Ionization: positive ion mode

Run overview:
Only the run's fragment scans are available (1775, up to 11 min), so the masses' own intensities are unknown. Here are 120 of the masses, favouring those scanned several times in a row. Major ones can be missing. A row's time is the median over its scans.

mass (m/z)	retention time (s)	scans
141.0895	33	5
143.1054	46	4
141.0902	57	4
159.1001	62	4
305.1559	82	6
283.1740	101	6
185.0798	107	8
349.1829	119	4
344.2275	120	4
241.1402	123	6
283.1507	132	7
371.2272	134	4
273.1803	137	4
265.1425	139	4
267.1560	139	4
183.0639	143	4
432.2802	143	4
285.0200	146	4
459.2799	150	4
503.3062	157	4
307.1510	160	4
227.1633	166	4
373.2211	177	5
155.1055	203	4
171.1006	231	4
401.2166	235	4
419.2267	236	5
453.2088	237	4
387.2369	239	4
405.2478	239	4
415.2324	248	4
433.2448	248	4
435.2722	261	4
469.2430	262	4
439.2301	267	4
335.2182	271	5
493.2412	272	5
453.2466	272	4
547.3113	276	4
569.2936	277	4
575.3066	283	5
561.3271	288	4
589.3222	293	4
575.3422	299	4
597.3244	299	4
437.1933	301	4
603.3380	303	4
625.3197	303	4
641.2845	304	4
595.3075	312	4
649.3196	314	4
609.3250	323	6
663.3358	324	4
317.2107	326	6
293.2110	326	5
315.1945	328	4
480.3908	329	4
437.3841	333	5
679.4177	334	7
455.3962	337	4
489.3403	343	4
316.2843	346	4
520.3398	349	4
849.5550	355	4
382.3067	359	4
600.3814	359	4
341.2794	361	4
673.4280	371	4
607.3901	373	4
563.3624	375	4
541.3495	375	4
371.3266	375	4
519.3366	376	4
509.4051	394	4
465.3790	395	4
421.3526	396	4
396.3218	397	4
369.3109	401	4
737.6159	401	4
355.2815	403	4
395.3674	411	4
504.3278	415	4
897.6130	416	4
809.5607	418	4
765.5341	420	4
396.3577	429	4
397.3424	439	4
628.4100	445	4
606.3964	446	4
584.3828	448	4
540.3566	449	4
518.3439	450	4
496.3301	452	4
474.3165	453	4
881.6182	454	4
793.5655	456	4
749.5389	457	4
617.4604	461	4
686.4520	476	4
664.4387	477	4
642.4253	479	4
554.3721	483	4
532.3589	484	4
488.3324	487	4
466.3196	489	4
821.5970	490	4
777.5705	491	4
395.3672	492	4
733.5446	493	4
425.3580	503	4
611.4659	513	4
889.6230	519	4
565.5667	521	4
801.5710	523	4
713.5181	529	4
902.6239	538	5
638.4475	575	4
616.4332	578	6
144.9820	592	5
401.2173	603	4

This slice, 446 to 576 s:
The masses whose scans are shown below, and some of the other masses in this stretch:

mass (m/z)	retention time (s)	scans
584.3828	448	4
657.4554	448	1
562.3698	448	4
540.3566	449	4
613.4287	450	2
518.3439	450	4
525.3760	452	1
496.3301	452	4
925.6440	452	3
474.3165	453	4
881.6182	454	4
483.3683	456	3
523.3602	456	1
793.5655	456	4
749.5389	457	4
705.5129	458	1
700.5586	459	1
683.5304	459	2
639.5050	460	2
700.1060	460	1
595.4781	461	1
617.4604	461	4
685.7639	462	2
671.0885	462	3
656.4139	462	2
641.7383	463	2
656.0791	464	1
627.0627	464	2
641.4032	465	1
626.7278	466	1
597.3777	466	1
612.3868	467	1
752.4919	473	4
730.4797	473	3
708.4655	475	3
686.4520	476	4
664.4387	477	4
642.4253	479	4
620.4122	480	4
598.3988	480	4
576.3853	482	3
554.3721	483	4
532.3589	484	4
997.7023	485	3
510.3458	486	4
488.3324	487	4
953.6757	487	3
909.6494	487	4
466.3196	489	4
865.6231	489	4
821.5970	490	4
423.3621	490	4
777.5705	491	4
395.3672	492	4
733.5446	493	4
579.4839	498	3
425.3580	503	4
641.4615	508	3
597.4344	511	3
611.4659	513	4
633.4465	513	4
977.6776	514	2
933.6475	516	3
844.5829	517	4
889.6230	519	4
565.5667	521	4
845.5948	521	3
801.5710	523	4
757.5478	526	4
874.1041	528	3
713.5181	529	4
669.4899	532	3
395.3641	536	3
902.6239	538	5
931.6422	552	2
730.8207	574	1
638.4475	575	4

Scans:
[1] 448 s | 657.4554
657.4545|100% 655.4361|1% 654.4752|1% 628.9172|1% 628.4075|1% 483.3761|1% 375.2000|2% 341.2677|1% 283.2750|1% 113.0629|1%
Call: Tentative composition C34H66NaO10+. This scan alone may not settle the call.

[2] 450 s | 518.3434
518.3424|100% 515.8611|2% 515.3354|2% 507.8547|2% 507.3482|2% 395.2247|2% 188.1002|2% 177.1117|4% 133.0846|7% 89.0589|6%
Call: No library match. No formula scored well. By mass alone: 89.0589 C4H9O2+.

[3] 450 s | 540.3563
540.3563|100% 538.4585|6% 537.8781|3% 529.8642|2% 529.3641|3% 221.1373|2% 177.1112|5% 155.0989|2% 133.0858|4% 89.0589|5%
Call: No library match. No formula scored well. By mass alone: 133.0858 C6H13O3+, 89.0589 C4H9O2+.

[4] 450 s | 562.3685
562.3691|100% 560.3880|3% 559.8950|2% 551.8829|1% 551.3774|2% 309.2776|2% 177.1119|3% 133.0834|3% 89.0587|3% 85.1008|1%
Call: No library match. No formula scored well. By mass alone: 89.0587 C4H9O2+, 85.1008 C6H13+.

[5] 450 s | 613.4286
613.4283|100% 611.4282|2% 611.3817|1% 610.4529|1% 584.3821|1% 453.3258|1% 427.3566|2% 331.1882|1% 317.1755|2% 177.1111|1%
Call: Composition C32H62NaO9+; not identified further. This scan alone may not settle the call.

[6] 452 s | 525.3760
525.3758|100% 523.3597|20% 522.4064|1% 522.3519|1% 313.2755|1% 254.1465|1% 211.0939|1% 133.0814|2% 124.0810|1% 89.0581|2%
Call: Tentative composition C28H54NaO7+. This scan alone may not settle the call.

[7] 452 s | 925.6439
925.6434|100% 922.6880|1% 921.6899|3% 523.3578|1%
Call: Tentative composition C46H94NaO16+. Another ion of the same compound would help confirm this.

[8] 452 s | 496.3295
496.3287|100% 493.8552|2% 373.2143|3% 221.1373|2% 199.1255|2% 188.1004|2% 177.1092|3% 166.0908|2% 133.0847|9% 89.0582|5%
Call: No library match. No formula scored well.

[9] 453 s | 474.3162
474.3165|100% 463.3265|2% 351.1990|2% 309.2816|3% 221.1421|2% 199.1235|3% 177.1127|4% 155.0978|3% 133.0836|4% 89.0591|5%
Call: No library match. No formula scored well. By mass alone: 89.0591 C4H9O2+.

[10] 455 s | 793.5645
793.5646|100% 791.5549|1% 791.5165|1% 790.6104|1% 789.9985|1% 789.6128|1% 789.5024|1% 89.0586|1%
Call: Tentative composition C40H82NaO13+. Another ion of the same compound would help confirm this.

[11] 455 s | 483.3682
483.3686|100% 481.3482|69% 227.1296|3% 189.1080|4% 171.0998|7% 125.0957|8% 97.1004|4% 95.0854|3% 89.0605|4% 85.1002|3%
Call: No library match. No formula scored well. By mass alone: 125.0957 C8H13O+, 97.1004 C7H13+.

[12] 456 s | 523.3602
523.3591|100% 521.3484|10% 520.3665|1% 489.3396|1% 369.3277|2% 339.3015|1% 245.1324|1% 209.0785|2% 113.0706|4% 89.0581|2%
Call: Tentative composition C28H52NaO7+. This scan alone may not settle the call.

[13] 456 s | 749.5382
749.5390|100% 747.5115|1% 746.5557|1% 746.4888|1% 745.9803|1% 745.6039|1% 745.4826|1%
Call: Tentative composition C38H78NaO12+. Another ion of the same compound would help confirm this.

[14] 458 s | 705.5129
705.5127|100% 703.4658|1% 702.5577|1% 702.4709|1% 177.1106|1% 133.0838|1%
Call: Tentative composition C36H74NaO11+. Another ion of the same compound would help confirm this.

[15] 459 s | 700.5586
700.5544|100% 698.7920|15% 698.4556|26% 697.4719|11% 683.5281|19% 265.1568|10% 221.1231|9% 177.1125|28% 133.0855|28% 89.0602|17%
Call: Tentative composition C36H78NO11+. This scan alone may not settle the call.

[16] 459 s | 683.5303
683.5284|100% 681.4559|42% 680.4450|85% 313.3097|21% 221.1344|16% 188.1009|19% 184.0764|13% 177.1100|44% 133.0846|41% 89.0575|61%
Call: Tentative composition C36H75O11+. This scan alone may not settle the call.

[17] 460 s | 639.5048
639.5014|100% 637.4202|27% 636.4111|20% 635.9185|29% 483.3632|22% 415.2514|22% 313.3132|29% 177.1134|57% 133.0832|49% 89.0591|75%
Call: Tentative composition C34H71O10+. This scan alone may not settle the call.

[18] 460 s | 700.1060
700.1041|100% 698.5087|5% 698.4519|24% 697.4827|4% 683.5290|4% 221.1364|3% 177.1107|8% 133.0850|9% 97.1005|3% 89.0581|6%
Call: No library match. No formula scored well. By mass alone: 97.1005 C7H13+.

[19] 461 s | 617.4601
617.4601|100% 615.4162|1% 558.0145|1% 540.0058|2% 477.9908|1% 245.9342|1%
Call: Tentative composition C32H66NaO9+. Another ion of the same compound would help confirm this.

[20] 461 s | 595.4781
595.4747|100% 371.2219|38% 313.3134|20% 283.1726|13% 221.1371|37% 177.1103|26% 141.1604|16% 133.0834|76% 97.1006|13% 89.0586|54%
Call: Tentative composition C32H67O9+. This scan alone may not settle the call.

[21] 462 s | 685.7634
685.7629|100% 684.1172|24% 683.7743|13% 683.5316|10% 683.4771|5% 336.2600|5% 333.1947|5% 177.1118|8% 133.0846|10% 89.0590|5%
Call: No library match. No formula scored well. By mass alone: 89.0590 C4H9O2+.

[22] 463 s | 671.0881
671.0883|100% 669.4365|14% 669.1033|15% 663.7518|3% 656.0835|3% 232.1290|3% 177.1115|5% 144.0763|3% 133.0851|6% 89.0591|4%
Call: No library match. No formula scored well. By mass alone: 133.0851 C6H13O3+, 89.0591 C4H9O2+.

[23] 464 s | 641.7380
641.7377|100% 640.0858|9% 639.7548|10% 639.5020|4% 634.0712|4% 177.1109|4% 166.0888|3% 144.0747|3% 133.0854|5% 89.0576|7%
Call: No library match. No formula scored well. By mass alone: 133.0854 C6H13O3+.

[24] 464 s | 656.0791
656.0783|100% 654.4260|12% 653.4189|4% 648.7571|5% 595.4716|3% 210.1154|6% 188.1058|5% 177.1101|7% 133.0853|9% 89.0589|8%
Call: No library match. No formula scored well. By mass alone: 133.0853 C6H13O3+, 89.0589 C4H9O2+.

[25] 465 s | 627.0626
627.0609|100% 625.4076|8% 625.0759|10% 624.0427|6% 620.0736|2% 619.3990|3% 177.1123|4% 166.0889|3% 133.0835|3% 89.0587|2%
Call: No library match. No formula scored well. By mass alone: 89.0587 C4H9O2+.

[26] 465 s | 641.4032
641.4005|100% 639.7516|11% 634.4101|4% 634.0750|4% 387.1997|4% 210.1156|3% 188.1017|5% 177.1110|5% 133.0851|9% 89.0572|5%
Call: Tentative composition C36H58NaO8+. This scan alone may not settle the call.

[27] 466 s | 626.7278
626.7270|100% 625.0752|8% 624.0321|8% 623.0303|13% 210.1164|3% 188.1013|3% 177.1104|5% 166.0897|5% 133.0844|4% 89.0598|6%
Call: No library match. No formula scored well. By mass alone: 89.0598 C4H9O2+.

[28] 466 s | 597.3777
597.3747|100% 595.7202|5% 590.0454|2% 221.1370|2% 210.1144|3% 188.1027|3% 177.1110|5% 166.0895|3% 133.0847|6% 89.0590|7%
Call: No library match. No formula scored well. By mass alone: 89.0590 C4H9O2+.

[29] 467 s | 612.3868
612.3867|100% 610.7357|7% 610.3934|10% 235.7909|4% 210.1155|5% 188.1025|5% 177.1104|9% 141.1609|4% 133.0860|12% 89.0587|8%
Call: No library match. No formula scored well. By mass alone: 133.0860 C6H13O3+, 89.0587 C4H9O2+.

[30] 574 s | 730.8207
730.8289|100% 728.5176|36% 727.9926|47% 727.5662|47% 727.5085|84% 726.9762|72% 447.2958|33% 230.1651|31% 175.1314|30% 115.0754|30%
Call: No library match. No formula scored well. By mass alone: 115.0754 C6H11O2+.

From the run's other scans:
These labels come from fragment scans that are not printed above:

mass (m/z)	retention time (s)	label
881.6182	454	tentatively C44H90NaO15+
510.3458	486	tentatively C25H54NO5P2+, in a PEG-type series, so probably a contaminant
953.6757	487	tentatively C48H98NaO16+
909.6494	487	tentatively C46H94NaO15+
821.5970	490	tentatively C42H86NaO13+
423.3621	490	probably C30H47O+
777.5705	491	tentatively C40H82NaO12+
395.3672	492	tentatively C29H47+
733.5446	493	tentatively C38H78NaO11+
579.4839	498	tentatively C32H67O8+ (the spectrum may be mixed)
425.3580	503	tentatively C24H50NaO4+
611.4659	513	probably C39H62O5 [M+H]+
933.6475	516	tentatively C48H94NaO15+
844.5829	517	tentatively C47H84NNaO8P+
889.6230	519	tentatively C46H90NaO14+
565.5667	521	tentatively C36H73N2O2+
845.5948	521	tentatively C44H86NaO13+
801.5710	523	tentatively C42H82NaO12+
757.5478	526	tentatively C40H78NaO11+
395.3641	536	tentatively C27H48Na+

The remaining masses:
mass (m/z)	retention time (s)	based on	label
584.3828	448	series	probably an ethoxylated polymer, one of a series with steps of C2H4O
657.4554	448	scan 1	tentatively C34H66NaO10+
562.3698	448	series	probably an ethoxylated polymer, one of a series with steps of C2H4O
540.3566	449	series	probably an ethoxylated polymer, one of a series with steps of C2H4O
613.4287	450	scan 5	probably C32H62NaO9+
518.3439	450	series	probably an ethoxylated polymer, one of a series with steps of C2H4O
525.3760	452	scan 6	tentatively C28H54NaO7+
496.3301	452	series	probably an ethoxylated polymer, one of a series with steps of C2H4O
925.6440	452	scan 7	tentatively C46H94NaO16+
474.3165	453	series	probably an ethoxylated polymer, one of a series with steps of C2H4O
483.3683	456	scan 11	unassigned
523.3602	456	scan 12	tentatively C28H52NaO7+
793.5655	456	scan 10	tentatively C40H82NaO13+
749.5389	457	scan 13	tentatively C38H78NaO12+
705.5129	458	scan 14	tentatively C36H74NaO11+
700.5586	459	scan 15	tentatively C36H78NO11+
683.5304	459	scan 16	tentatively C36H75O11+
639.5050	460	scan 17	tentatively C34H71O10+
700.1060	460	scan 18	unassigned
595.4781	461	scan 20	tentatively C32H67O9+
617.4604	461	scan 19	tentatively C32H66NaO9+
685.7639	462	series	probably an ethoxylated polymer, one of a series with steps of C2H4O
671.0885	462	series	probably an ethoxylated polymer, one of a series with steps of C2H4O
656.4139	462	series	probably an ethoxylated polymer, one of a series with steps of C2H4O
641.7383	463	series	probably an ethoxylated polymer, one of a series with steps of C2H4O
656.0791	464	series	probably an ethoxylated polymer, one of a series with steps of C2H4O
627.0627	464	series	probably an ethoxylated polymer, one of a series with steps of C2H4O
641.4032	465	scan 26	tentatively C36H58NaO8+, in a PEG-type series, so probably a contaminant
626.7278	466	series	probably an ethoxylated polymer, one of a series with steps of C2H4O
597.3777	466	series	probably an ethoxylated polymer, one of a series with steps of C2H4O
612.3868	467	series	probably an ethoxylated polymer, one of a series with steps of C2H4O
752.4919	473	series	probably an ethoxylated polymer, one of a series with steps of C2H4O
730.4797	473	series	probably an ethoxylated polymer, one of a series with steps of C2H4O
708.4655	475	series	probably an ethoxylated polymer, one of a series with steps of C2H4O
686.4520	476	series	probably an ethoxylated polymer, one of a series with steps of C2H4O
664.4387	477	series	probably an ethoxylated polymer, one of a series with steps of C2H4O
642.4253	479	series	probably an ethoxylated polymer, one of a series with steps of C2H4O
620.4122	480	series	probably an ethoxylated polymer, one of a series with steps of C2H4O
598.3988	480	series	probably an ethoxylated polymer, one of a series with steps of C2H4O
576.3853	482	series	probably an ethoxylated polymer, one of a series with steps of C2H4O
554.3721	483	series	probably an ethoxylated polymer, one of a series with steps of C2H4O
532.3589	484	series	probably an ethoxylated polymer, one of a series with steps of C2H4O
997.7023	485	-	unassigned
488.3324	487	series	probably an ethoxylated polymer, one of a series with steps of C2H4O
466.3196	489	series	probably an ethoxylated polymer, one of a series with steps of C2H4O
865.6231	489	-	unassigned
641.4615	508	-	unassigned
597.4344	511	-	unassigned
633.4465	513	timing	probably [M+Na]+ of the molecule that gives 611.4659 (C39H62O5)
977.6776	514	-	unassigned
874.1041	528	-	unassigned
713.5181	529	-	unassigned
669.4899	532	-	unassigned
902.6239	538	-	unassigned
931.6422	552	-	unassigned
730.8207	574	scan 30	unassigned
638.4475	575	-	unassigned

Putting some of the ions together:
- At 513 s, 2 masses probably come from one molecule, C39H62O5: 611.4659 [M+H]+ and 633.4465 [M+Na]+.